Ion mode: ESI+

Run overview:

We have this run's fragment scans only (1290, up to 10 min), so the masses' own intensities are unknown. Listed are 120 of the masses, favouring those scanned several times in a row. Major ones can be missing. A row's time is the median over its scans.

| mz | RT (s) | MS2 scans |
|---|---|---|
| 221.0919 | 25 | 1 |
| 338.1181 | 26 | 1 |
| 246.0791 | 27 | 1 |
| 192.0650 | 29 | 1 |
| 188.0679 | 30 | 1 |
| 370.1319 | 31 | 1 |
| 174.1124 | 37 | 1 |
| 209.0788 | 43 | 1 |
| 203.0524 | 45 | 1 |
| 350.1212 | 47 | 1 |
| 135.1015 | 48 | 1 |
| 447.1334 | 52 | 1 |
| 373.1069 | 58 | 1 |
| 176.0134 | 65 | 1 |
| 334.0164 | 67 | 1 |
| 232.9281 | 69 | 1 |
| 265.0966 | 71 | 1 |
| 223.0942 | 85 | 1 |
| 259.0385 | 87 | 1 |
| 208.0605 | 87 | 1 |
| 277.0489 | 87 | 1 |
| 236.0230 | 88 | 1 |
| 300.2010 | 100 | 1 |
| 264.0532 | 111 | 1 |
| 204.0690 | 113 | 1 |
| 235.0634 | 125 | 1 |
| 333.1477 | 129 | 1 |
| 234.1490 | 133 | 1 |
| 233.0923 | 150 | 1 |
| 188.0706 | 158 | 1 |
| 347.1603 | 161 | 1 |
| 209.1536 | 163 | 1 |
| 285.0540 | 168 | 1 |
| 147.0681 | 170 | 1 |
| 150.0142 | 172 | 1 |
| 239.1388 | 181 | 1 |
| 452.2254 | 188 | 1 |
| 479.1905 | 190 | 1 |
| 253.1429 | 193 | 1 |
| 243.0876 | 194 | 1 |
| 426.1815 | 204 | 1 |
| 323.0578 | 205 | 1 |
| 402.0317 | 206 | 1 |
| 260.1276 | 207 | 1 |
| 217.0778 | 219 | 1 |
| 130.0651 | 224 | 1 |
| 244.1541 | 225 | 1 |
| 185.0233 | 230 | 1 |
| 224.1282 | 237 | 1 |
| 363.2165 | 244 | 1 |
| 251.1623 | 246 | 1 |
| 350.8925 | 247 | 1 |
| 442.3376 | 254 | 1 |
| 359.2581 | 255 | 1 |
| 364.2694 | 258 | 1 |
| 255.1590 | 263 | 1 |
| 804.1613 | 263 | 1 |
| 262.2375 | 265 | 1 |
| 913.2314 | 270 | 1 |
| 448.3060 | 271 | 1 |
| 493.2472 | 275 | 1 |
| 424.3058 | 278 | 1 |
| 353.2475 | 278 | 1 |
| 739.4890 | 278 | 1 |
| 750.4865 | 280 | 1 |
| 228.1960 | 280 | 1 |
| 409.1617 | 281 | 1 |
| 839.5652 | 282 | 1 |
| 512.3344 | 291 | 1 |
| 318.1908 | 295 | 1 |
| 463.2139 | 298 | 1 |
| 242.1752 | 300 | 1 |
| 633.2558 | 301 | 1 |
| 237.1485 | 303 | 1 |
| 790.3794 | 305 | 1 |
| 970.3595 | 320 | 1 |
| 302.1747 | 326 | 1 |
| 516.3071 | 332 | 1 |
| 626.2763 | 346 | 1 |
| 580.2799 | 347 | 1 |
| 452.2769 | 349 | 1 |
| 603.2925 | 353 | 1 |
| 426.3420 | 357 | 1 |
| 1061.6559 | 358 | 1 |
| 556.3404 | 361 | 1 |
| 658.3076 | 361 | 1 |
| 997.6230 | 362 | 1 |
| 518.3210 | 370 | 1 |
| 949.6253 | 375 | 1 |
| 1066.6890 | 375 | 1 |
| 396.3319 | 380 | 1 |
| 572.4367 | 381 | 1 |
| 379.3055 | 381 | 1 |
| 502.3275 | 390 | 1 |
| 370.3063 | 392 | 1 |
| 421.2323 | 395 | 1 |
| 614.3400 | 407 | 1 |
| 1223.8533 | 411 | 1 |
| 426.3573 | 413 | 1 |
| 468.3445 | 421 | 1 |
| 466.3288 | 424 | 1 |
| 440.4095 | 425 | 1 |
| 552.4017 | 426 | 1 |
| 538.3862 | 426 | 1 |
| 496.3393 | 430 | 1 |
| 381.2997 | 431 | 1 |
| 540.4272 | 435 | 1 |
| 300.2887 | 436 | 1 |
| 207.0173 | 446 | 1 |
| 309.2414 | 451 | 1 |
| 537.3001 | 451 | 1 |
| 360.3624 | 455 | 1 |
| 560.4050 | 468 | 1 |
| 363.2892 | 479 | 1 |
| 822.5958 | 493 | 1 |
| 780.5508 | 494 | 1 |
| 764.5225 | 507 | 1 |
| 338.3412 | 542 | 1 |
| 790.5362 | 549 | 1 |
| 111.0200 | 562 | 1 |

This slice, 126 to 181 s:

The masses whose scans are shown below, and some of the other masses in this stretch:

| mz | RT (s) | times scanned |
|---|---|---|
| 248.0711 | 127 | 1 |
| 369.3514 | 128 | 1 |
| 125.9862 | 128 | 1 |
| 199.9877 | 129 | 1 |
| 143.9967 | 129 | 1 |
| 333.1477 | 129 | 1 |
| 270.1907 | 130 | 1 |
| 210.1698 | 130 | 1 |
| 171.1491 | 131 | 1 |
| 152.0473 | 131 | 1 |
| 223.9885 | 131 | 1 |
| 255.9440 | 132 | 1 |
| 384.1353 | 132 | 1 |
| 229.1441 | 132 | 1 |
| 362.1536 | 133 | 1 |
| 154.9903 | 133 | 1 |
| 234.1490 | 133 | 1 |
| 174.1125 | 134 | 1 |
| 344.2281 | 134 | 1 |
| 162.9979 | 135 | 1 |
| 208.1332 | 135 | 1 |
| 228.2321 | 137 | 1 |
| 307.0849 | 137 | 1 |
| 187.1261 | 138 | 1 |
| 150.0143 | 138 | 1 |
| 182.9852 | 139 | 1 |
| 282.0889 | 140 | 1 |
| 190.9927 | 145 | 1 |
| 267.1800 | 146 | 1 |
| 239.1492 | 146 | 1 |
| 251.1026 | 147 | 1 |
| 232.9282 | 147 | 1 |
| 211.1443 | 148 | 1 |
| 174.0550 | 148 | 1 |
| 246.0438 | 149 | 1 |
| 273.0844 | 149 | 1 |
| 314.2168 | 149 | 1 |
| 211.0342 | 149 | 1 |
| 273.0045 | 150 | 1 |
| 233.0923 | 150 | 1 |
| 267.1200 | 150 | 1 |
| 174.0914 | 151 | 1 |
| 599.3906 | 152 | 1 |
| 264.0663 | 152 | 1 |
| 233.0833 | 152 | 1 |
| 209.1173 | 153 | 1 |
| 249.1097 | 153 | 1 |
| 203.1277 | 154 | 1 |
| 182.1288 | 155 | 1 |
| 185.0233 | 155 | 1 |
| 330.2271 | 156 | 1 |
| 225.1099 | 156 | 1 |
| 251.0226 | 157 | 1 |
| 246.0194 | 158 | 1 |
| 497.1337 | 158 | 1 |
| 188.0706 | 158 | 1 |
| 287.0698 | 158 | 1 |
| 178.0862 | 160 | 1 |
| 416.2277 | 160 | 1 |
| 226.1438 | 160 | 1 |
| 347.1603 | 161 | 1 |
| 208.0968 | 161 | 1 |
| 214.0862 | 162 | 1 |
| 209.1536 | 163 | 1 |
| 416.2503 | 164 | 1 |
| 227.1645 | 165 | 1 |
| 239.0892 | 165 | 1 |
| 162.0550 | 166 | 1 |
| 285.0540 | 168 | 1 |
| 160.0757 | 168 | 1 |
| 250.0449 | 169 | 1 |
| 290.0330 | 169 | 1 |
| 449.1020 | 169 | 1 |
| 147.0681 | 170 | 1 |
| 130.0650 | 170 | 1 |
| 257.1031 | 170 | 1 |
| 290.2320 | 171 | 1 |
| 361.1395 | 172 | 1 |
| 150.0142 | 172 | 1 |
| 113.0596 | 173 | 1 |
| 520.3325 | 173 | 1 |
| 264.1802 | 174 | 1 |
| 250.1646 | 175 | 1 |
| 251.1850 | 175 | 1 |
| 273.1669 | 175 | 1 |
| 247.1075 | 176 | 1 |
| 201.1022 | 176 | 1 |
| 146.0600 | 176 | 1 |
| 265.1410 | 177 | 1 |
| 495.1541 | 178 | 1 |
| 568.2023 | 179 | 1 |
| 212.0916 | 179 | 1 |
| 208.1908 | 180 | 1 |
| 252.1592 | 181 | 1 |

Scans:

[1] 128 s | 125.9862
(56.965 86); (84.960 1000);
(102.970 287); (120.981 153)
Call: Likely calcium adduct ion: CaC3H4NO2+. Confidence 0.65.

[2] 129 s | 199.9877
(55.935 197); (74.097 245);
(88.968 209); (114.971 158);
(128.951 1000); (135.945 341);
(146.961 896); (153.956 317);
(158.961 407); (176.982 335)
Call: Reads as inorganic or metal-containing ion. Confidence 0.80.

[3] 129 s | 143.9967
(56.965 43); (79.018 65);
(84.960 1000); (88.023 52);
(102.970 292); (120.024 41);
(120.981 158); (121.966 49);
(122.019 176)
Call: Reads as inorganic or metal-containing ion. Confidence 0.80.

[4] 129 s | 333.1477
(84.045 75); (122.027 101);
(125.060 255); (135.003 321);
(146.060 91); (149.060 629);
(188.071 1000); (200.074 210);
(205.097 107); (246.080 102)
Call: Tentative composition C14H25N2O5S+. Confidence 0.52.
Peak formulas, by exact mass:
- m/z 246.080 C10H16NO4S+ (loss of C4H9NO)
- m/z 205.097 C11H13N2O2+
- m/z 200.074 C9H14NO2S+ (loss of C5H11NO3)
- m/z 188.071 C11H10NO2+
- m/z 149.060 C9H9O2+
- m/z 146.060 C9H8NO+
- m/z 135.003 C2H3N2O5+ (loss of C12H22S)
- m/z 125.060 C7H9O2+
- m/z 122.027 C3H8NO2S+
- m/z 84.045 C4H6NO+

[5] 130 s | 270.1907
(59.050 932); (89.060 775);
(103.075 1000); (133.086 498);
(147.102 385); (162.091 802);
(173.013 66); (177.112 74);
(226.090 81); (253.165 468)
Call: [M+NH4]+ of C11H24O6, probably 2,5,8,11,14-Pentaoxahexadecan-16-ol, COCCOCCOCCOCCOCCO. Confidence 0.89.
Chance of each structure for C11H24O6 [M+NH4]+:
- 2,5,8,11,14-Pentaoxahexadecan-16-ol, COCCOCCOCCOCCOCCO: 0.89
- other: 0.11
Peak formulas, by exact mass:
- m/z 253.165 C11H25O6+ (loss of NH3)
- m/z 177.112 C8H17O4+
- m/z 147.102 C7H15O3+ (piece *CCOCCOCCOC)
- m/z 133.086 C6H13O3+
- m/z 103.075 C5H11O2+ (piece *CCOCCOC)
- m/z 89.060 C4H9O2+
- m/z 59.050 C3H7O+

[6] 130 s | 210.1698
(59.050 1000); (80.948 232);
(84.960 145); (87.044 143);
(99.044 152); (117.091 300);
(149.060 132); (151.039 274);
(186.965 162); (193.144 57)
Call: Likely formula C9H20O4 ([M+NH4]+, ion C9H24NO4+). Confidence 0.98.
Chance of each structure for C9H20O4 [M+NH4]+:
- 2-[2-(2-hydroxypropoxy)propoxy]propan-1-ol, CC(O)COC(C)COC(C)CO: 0.21
- other: 0.79
Peak formulas, by exact mass:
- m/z 193.144 C9H21O4+ (loss of NH3)
- m/z 117.091 C6H13O2+
- m/z 99.044 C5H7O2+
- m/z 87.044 C4H7O2+
- m/z 59.050 C3H7O+

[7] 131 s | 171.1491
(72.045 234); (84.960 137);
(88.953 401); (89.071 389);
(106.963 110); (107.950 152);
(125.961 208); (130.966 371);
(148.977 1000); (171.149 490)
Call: Tentative composition C9H19N2O+. Some main peaks are unassigned, so the spectrum may be mixed.

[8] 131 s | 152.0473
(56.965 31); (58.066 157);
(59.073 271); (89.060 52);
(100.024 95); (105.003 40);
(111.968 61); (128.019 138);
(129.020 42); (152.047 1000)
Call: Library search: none. No confident formula. By mass alone: 89.060 C4H9O2+, 58.066 C3H8N+. Possible markers: 89.060 (polyethylene glycol unit).

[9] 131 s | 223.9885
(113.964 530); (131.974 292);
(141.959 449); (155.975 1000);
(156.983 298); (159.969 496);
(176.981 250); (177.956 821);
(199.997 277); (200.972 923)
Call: Reads as inorganic or metal-containing ion. Confidence 0.80.

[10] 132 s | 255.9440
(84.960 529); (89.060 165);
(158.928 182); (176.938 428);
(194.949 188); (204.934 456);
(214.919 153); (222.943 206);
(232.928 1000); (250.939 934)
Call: Reads as inorganic or metal-containing ion. Confidence 0.80.

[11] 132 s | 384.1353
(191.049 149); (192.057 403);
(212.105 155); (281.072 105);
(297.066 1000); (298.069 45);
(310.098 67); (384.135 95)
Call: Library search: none. Candidate ion formulas, none certain: C21H23NO4P+, score 0.88.

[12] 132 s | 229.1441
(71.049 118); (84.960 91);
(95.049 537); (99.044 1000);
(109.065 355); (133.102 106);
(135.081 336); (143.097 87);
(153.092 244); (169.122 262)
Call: Likely formula C12H20O4 ([M+H]+, ion C12H21O4+). Confidence 0.93.
Peak formulas, by exact mass:
- m/z 169.122 C10H17O2+ (loss of C2H4O2)
- m/z 153.092 C9H13O2+ (loss of C3H8O2)
- m/z 135.081 C9H11O+
- m/z 133.102 C10H13+
- m/z 109.065 C7H9O+ (loss of C5H12O3)
- m/z 99.044 C5H7O2+ (loss of C7H14O2)
- m/z 95.049 C6H7O+ (loss of C6H14O3)
- m/z 71.049 C4H7O+ (loss of C8H14O3)

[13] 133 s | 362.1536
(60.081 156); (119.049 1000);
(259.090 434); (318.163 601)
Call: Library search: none. Candidate ion formulas, none certain: C18H24N3O3S+, score 0.36. Mass differences fit CO2 to 318.163. By mass alone: 60.081 C3H10N+.

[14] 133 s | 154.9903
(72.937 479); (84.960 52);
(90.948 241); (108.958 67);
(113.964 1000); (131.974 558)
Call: Reads as inorganic or metal-containing ion. Confidence 0.80.

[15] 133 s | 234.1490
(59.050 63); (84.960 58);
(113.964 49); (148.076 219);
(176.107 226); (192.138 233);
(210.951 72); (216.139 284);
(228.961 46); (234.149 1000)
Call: Composition C14H20NO2+; not identified further. Confidence 0.98.
Peak formulas, by exact mass:
- m/z 234.149 C14H20NO2+ precursor
- m/z 216.139 C14H18NO+ (loss of H2O)
- m/z 192.138 C12H18NO+ (loss of C2H2O)
- m/z 176.107 C11H14NO+ (loss of C3H6O)
- m/z 148.076 C9H10NO+ (loss of C5H10O)
- m/z 59.050 C3H7O+ (loss of C11H13NO)

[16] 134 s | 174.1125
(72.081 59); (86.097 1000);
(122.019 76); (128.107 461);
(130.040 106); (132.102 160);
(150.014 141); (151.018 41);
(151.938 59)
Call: Likely formula C8H15NO3 ([M+H]+, ion C8H16NO3+). Confidence 1.00.
Chance of each structure for C8H15NO3 [M+H]+:
- N-acetyl-l-leucine, CC(=O)NC(CC(C)C)C(=O)O: 0.19
- N-Acetyl-allo-isoleucine, CCC(C)C(NC(C)=O)C(=O)O: 0.12
- N-acetyl-d-norleucine, CCCCC(NC(C)=O)C(=O)O: 0.10
- other: 0.59
Peak formulas, by exact mass:
- m/z 132.102 C6H14NO2+ (loss of C2H2O)
- m/z 128.107 C7H14NO+ (loss of CH2O2)
- m/z 86.097 C5H12N+ (loss of C3H4O3)
- m/z 72.081 C4H10N+ (loss of C4H6O3)

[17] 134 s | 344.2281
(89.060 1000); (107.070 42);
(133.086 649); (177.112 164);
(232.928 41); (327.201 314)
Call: C14H30O8, seen as [M+NH4]+; assigned to heptaethylene glycol, OCCOCCOCCOCCOCCOCCOCCO. Confidence 0.95. Likely class: Organooxygen compounds.
Chance of each structure for C14H30O8 [M+NH4]+:
- heptaethylene glycol, OCCOCCOCCOCCOCCOCCOCCO: 0.95
- other: 0.05
Peak formulas, by exact mass:
- m/z 327.201 C14H31O8+ (loss of NH3)
- m/z 177.112 C8H17O4+ (piece *CCOCCOCCOCCO)
- m/z 133.086 C6H13O3+ (piece *CCOCCOCCO)
- m/z 107.070 C4H11O3+ (piece *OCCOCCO)
- m/z 89.060 C4H9O2+ (piece *CCOCCO)

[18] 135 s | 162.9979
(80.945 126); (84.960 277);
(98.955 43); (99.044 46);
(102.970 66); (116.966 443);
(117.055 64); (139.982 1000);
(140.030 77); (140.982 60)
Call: Reads as inorganic or metal-containing ion. This scan alone may not settle the call. Confidence 0.78.

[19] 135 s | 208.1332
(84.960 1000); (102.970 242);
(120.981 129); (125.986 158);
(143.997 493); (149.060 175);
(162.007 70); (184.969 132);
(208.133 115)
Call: Tentative composition C12H18NO2+. Some main peaks are unassigned, so the spectrum may be mixed.

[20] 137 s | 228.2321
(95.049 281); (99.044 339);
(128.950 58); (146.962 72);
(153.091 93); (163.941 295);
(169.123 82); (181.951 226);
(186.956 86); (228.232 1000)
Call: Reads as inorganic or metal-containing ion. This scan alone may not settle the call. Confidence 0.78.

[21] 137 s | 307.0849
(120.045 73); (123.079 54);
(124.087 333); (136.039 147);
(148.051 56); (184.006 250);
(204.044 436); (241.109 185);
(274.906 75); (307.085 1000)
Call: [M+H]+ of C13H14N4O3S, probably Cc1cc(C)nc(NS(=O)(=O)c2ccc(NC=O)cc2)n1. Confidence 0.71.
Chance of each structure for C13H14N4O3S [M+H]+:
- Cc1cc(C)nc(NS(=O)(=O)c2ccc(NC=O)cc2)n1: 0.71
- other: 0.29
Peak formulas, by exact mass:
- m/z 307.085 C13H15N4O3S+ precursor
- m/z 241.109 C13H13N4O+ (loss of H2O2S)
- m/z 204.044 C6H10N3O3S+ (loss of C7H5N)
- m/z 184.006 C7H6NO3S+ (piece *S(=O)(=O)c1ccc(NC=O)cc1)
- m/z 148.051 C7H6N3O+ (loss of C6H9NO2S)
- m/z 136.039 C7H6NO2+ (loss of C6H9N3OS)
- m/z 124.087 C6H10N3+ (piece *Nc1nc(C)cc(C)n1)
- m/z 123.079 C6H9N3+•
- m/z 120.045 C7H6NO+ (piece *c1ccc(NC=O)cc1)

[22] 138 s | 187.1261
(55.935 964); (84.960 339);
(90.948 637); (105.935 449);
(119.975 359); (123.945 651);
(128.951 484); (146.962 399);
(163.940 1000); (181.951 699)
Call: Reads as inorganic or metal-containing ion. This scan alone may not settle the call. Confidence 0.78.

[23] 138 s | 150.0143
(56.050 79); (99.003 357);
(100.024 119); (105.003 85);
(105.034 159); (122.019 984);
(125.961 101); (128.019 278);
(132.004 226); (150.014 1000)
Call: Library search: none. No confident formula. Mass differences fit H2O to 132.004, CO to 122.019.

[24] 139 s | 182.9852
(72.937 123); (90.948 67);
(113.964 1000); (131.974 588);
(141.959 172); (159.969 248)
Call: Reads as inorganic or metal-containing ion. Confidence 0.80.

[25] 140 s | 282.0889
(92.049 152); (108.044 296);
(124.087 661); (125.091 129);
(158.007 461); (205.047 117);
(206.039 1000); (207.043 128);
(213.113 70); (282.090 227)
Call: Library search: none. No confident formula. By mass alone: 124.087 C6H10N3+, 108.044 C6H6NO+, 92.049 C6H6N+.

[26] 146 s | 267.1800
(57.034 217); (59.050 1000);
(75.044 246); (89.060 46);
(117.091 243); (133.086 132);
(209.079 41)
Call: Likely formula C12H26O6 ([M+H]+, ion C12H27O6+). Confidence 0.99.
Chance of each structure for C12H26O6 [M+H]+:
- 3-[2-[2-(2-hydroxypropoxy)propoxy]propoxy]propane-1,2-diol, CC(O)COC(C)COC(C)COCC(O)CO: 0.16
- CC(CO)OCC(C)OCC(C)OCC(O)CO: 0.12
- OCCCOCCCOCCCOCC(O)CO (in silico): 0.07
- CC(O)COC(CO)COC(C)COC(C)CO (in silico): 0.03
- other: 0.62
Peak formulas, by exact mass:
- m/z 133.086 C6H13O3+ (loss of C6H14O3)
- m/z 117.091 C6H13O2+ (loss of C6H14O4)
- m/z 89.060 C4H9O2+ (loss of C8H18O4)
- m/z 75.044 C3H7O2+ (loss of C9H20O4)
- m/z 59.050 C3H7O+
- m/z 57.034 C3H5O+

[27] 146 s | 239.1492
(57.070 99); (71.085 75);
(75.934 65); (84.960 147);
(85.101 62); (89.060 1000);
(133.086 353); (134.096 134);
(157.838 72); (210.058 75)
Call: Likely formula C10H22O6 ([M+H]+, ion C10H23O6+). Confidence 0.96. Likely class: Organooxygen compounds.
Peak formulas, by exact mass:
- m/z 133.086 C6H13O3+ (loss of C4H10O3)
- m/z 89.060 C4H9O2+ (loss of C6H14O4)
- m/z 85.101 C6H13+ (loss of C4H10O6)
- m/z 71.085 C5H11+ (loss of C5H12O6)
- m/z 57.070 C4H9+ (loss of C6H14O6)

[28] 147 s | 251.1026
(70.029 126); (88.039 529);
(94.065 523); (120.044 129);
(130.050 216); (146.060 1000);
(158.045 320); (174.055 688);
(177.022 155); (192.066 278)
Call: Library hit: CC(=O)NC(CC(=O)c1ccccc1N)C(=O)O; C12H14N2O4; [M+H]+.
Peak formulas, by exact mass:
- m/z 192.066 C10H10NO3+ (piece *C(CC(=O)c1ccccc1N)C(=O)O)
- m/z 174.055 C10H8NO2+ (loss of C2H7NO2)
- m/z 158.045 C6H8NO4+ (piece *C(=O)CC(NC(C)=O)C(=O)O)
- m/z 146.060 C9H8NO+ (loss of C3H7NO3)
- m/z 130.050 C5H8NO3+ (piece *CC(NC(C)=O)C(=O)O)
- m/z 120.044 C7H6NO+ (piece *C(=O)c1ccccc1N)
- m/z 94.065 C6H8N+ (piece *c1ccccc1N)
- m/z 88.039 C3H6NO2+ (loss of C9H9NO2)
- m/z 70.029 C3H4NO+ (loss of C9H11NO3)

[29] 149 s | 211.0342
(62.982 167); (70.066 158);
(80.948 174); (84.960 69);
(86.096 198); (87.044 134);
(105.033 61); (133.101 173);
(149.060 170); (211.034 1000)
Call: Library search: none. No confident formula. By mass alone: 87.044 C4H7O2+.

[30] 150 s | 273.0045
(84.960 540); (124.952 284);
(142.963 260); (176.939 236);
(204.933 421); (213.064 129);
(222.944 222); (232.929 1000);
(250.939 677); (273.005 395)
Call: Reads as inorganic or metal-containing ion. Confidence 0.80.

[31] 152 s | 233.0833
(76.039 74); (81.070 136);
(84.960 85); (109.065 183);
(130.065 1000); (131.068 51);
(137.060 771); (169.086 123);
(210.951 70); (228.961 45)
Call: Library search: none. No confident formula. By mass alone: 130.065 C9H8N+, 109.065 C7H9O+, 81.070 C6H9+. Possible markers: 130.065 (indole methylene).

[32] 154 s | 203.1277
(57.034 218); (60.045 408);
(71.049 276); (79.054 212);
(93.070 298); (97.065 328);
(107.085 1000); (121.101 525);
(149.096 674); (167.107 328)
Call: Likely formula C10H18O4 ([M+H]+, ion C10H19O4+). Confidence 0.90.
Peak formulas, by exact mass:
- m/z 167.107 C10H15O2+ (loss of 2 H2O)
- m/z 149.096 C10H13O+ (loss of 3 H2O)
- m/z 121.101 C9H13+
- m/z 107.085 C8H11+
- m/z 97.065 C6H9O+ (loss of C4H10O3)
- m/z 93.070 C7H9+
- m/z 79.054 C6H7+
- m/z 71.049 C4H7O+ (loss of C6H12O3)
- m/z 57.034 C3H5O+ (loss of C7H14O3)

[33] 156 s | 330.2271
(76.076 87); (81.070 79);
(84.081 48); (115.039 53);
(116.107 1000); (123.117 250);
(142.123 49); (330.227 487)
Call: Likely formula C17H31NO5 ([M+H]+, ion C17H32NO5+). Confidence 0.97.
Chance of each structure for C17H31NO5 [M+H]+:
- COCCN1C(C)(C)CC(OC(=O)CCCC(=O)O)CC1(C)C (in silico): 0.09
- COCCN1C(C)(C)CC(OC(=O)CCC(=O)OC)CC1(C)C (in silico): 0.06
- other: 0.85
Peak formulas, by exact mass:
- m/z 330.227 C17H32NO5+ precursor
- m/z 142.123 C8H16NO+ (loss of C9H16O4)
- m/z 123.117 C9H15+
- m/z 116.107 C6H14NO+
- m/z 115.039 C5H7O3+
- m/z 84.081 C5H10N+
- m/z 81.070 C6H9+
- m/z 76.076 C3H10NO+

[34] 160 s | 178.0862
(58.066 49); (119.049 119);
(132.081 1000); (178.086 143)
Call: Likely formula C10H11NO2 ([M+H]+, ion C10H12NO2+). Confidence 0.95.
Chance of each structure for C10H11NO2 [M+H]+:
- 1,2,3,4-Tetrahydroisoquinoline-3-carboxylic acid, O=C(O)C1Cc2ccccc2CN1: 0.12
- O=C(O)C1NCCc2ccccc21: 0.03
- other: 0.85
Peak formulas, by exact mass:
- m/z 178.086 C10H12NO2+ precursor
- m/z 132.081 C9H10N+ (loss of CH2O2)
- m/z 119.049 C8H7O+ (loss of C2H5NO)
- m/z 58.066 C3H8N+ (loss of C7H4O2)

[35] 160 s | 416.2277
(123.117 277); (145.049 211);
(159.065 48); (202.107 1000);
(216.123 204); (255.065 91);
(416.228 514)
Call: Likely formula C20H33NO8 ([M+H]+, ion C20H34NO8+). Confidence 0.94.
Chance of each structure for C20H33NO8 [M+H]+:
- COC(=O)CCC(=O)OC1CC(C)(C)N(CCOC(=O)CCC(=O)O)C(C)(C)C1 (in silico): 0.21
- other: 0.79
Peak formulas, by exact mass:
- m/z 416.228 C20H34NO8+ precursor
- m/z 216.123 C10H18NO4+
- m/z 202.107 C9H16NO4+
- m/z 159.065 C7H11O4+
- m/z 145.049 C6H9O4+
- m/z 123.117 C9H15+

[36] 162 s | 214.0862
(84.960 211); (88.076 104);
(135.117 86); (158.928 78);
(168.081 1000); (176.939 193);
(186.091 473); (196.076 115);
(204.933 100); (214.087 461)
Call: Likely formula C13H11NO2 ([M+H]+, ion C13H12NO2+). Confidence 0.96.
Peak formulas, by exact mass:
- m/z 214.087 C13H12NO2+ precursor
- m/z 196.076 C13H10NO+ (loss of H2O)
- m/z 186.091 C12H12NO+ (loss of CO)
- m/z 168.081 C12H10N+ (loss of CH2O2)

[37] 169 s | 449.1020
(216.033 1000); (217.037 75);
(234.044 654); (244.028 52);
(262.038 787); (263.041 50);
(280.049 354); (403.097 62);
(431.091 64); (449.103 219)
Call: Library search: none. Candidate ion formulas, none certain: C20H21N2O8S+, score 0.41.

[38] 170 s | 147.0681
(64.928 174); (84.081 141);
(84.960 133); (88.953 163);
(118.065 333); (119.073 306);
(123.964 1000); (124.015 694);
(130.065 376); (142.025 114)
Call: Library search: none. No confident formula. Mass differences fit CO to 119.073. By mass alone: 130.065 C9H8N+, 118.065 C8H8N+, 84.081 C5H10N+. Possible markers: 130.065 (indole methylene).

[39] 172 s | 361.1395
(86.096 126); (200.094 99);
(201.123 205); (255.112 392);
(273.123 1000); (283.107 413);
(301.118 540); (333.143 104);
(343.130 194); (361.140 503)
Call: Likely formula C18H20N2O6 ([M+H]+, ion C18H21N2O6+). Confidence 0.94.
Chance of each structure for C18H20N2O6 [M+H]+:
- CC1=C(CCC(=O)O)C(=Cc2[nH]c(C=O)c(C)c2CCC(=O)O)NC1=O (in silico): 0.09
- Cc1c(-c2[nH]c(C=O)c(CCC(=O)O)c2C)[nH]c(C=O)c1CCC(=O)O (in silico): 0.03
- Cc1c(C=O)[nH]c(-c2[nH]c(C=O)c(C)c2CCC(=O)O)c1CCC(=O)O (in silico): 0.03
- other: 0.85
Peak formulas, by exact mass:
- m/z 361.140 C18H21N2O6+ precursor
- m/z 343.130 C18H19N2O5+ (loss of H2O)
- m/z 333.143 C17H21N2O5+ (loss of CO)
- m/z 301.118 C16H17N2O4+ (loss of C2H4O2)
- m/z 283.107 C16H15N2O3+ (loss of C2H6O3)
- m/z 273.123 C15H17N2O3+ (loss of C3H4O3)
- m/z 255.112 C15H15N2O2+ (loss of C3H6O4)
- m/z 86.096 C5H12N+

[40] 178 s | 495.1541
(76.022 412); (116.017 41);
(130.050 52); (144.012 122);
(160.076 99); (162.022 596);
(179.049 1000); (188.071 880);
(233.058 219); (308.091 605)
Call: Likely formula C21H26N4O8S ([M+H]+, ion C21H27N4O8S+). Confidence 0.95. Likely class: Carboxylic acids and derivatives.
Peak formulas, by exact mass:
- m/z 188.071 C11H10NO2+
- m/z 162.022 C5H8NO3S+
- m/z 160.076 C10H10NO+
- m/z 144.012 C5H6NO2S+
- m/z 130.050 C5H8NO3+
- m/z 116.017 C4H6NOS+
- m/z 76.022 C2H6NS+

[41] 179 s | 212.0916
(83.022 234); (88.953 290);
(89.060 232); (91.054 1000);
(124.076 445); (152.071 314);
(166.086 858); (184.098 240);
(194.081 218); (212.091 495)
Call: Composition C10H14NO4+; not identified further. Confidence 0.99.
Peak formulas, by exact mass:
- m/z 212.091 C10H14NO4+ precursor
- m/z 194.081 C10H12NO3+ (loss of H2O)
- m/z 184.098 C9H14NO3+ (loss of CO)
- m/z 166.086 C9H12NO2+ (loss of CH2O2)
- m/z 152.071 C8H10NO2+ (loss of C2H4O2)
- m/z 124.076 C7H10NO+ (loss of C3H4O3)
- m/z 91.054 C7H7+ (loss of C3H7NO4)
- m/z 89.060 C4H9O2+ (loss of C6H5NO2)

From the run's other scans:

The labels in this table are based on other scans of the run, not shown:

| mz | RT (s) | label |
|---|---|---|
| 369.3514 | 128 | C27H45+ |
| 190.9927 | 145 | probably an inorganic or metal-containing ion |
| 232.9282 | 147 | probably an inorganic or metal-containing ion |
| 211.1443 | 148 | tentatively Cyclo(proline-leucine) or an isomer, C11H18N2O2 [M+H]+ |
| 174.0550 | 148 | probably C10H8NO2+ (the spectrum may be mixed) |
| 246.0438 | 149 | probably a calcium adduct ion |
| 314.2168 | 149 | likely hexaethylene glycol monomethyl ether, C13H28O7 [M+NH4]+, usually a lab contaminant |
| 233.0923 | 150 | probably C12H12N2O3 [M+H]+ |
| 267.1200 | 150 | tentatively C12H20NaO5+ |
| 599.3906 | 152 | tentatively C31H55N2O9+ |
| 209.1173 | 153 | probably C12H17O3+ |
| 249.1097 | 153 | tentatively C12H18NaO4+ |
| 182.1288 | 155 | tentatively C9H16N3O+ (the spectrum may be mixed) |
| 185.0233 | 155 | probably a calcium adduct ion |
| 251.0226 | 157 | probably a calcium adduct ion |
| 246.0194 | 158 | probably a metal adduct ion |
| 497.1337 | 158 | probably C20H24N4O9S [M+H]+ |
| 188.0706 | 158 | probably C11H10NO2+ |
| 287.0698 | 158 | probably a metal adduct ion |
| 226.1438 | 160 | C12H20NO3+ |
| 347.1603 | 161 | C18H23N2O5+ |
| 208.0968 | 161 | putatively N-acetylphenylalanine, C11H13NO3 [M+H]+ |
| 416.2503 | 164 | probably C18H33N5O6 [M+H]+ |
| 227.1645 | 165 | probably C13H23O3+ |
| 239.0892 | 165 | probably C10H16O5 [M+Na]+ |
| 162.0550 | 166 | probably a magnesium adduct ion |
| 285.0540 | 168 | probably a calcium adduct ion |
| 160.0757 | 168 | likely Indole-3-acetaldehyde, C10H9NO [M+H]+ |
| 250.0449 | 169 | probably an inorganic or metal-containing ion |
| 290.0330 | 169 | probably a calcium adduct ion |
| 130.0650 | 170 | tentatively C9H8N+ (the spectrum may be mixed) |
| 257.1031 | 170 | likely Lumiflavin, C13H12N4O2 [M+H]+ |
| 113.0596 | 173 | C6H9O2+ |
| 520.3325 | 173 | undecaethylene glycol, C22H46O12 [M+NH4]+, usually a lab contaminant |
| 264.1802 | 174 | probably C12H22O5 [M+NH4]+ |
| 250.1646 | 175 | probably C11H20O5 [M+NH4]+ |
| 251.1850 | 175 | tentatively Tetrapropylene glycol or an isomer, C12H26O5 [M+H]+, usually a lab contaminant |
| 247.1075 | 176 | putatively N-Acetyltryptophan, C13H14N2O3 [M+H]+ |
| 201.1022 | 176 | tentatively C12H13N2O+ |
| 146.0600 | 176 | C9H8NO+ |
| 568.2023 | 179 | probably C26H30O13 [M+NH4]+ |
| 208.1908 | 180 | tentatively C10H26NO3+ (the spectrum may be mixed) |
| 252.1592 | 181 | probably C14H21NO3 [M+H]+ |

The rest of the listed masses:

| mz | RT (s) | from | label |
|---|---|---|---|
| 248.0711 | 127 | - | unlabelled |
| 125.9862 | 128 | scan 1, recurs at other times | probably a calcium adduct ion (perhaps background, or a peak's tail) |
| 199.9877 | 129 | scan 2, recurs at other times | probably an inorganic or metal-containing ion (perhaps background, or a peak's tail) |
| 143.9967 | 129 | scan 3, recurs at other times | probably an inorganic or metal-containing ion (perhaps background, or a peak's tail) |
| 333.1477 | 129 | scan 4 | tentatively C14H25N2O5S+ |
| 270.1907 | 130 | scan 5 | likely 2,5,8,11,14-Pentaoxahexadecan-16-ol, C11H24O6 [M+NH4]+, usually a lab contaminant |
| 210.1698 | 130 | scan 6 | probably C9H20O4 [M+NH4]+ |
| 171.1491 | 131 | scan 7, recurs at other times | tentatively C9H19N2O+ (the spectrum may be mixed) (perhaps background, or a peak's tail) |
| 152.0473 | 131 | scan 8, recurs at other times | unlabelled (perhaps background, or a peak's tail) |
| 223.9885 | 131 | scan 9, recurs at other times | probably an inorganic or metal-containing ion (perhaps background, or a peak's tail) |
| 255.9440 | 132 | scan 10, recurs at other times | probably an inorganic or metal-containing ion (perhaps background, or a peak's tail) |
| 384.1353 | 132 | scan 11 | unlabelled |
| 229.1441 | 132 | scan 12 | probably C12H20O4 [M+H]+ |
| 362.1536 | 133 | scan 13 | unlabelled |
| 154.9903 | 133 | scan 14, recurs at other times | probably an inorganic or metal-containing ion (perhaps background, or a peak's tail) |
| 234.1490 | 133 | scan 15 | C14H20NO2+ |
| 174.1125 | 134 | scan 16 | probably C8H15NO3 [M+H]+ |
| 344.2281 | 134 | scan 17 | heptaethylene glycol, C14H30O8 [M+NH4]+, usually a lab contaminant |
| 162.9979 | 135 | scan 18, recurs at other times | probably an inorganic or metal-containing ion (perhaps background, or a peak's tail) |
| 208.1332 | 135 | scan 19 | tentatively C12H18NO2+ (the spectrum may be mixed) |
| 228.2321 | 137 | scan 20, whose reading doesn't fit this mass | unlabelled |
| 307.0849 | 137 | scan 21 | likely Cc1cc(C)nc(NS(=O)(=O)c2ccc(NC=O)cc2)n1, C13H14N4O3S [M+H]+ |
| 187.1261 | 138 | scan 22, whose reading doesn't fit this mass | unlabelled |
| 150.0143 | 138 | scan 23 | unlabelled |
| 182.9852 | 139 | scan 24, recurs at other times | probably an inorganic or metal-containing ion (perhaps background, or a peak's tail) |
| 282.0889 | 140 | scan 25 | unlabelled |
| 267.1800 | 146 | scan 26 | probably C12H26O6 [M+H]+ |
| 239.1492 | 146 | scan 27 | probably C10H22O6 [M+H]+ |
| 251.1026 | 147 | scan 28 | putatively CC(=O)NC(CC(=O)c1ccccc1N)C(=O)O, C12H14N2O4 [M+H]+ |
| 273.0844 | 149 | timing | probably [M+Na]+ of the molecule that gives 251.1026 (putatively CC(=O)NC(CC(=O)c1ccccc1N)C(=O)O) |
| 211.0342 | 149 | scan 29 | unlabelled |
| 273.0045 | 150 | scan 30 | probably an inorganic or metal-containing ion |
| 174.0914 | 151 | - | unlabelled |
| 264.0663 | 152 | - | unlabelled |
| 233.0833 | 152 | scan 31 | unlabelled |
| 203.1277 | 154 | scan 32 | probably C10H18O4 [M+H]+ |
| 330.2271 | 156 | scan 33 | probably C17H31NO5 [M+H]+ |
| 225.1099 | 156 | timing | probably [M+Na]+ of the molecule that gives 203.1277 (C10H18O4) |
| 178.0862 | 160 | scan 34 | probably C10H11NO2 [M+H]+ |
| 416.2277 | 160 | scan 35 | probably C20H33NO8 [M+H]+ |
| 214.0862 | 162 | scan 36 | probably C13H11NO2 [M+H]+ |
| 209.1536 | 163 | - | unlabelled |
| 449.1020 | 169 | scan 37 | unlabelled |
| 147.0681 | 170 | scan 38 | unlabelled |
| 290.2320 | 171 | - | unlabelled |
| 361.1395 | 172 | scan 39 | probably C18H20N2O6 [M+H]+ |
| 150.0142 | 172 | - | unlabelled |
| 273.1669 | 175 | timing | probably [M+Na]+ of the molecule that gives 251.1850 (tentatively Tetrapropylene glycol or an isomer), usually a lab contaminant |
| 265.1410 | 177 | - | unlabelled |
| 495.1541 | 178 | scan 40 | probably C21H26N4O8S [M+H]+ |
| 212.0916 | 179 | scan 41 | C10H14NO4+ |

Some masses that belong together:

- At 147 s, 2 masses probably come from one molecule, putatively CC(=O)NC(CC(=O)c1ccccc1N)C(=O)O (C12H14N2O4): 251.1026 [M+H]+ and 273.0844 [M+Na]+.
- At 154 s, 2 masses probably come from one molecule, C10H18O4: 203.1277 [M+H]+ and 225.1099 [M+Na]+.
- At 175 s, 2 masses probably come from one molecule, tentatively Tetrapropylene glycol or an isomer (C12H26O5), usually a lab contaminant: 251.1850 [M+H]+ and 273.1669 [M+Na]+.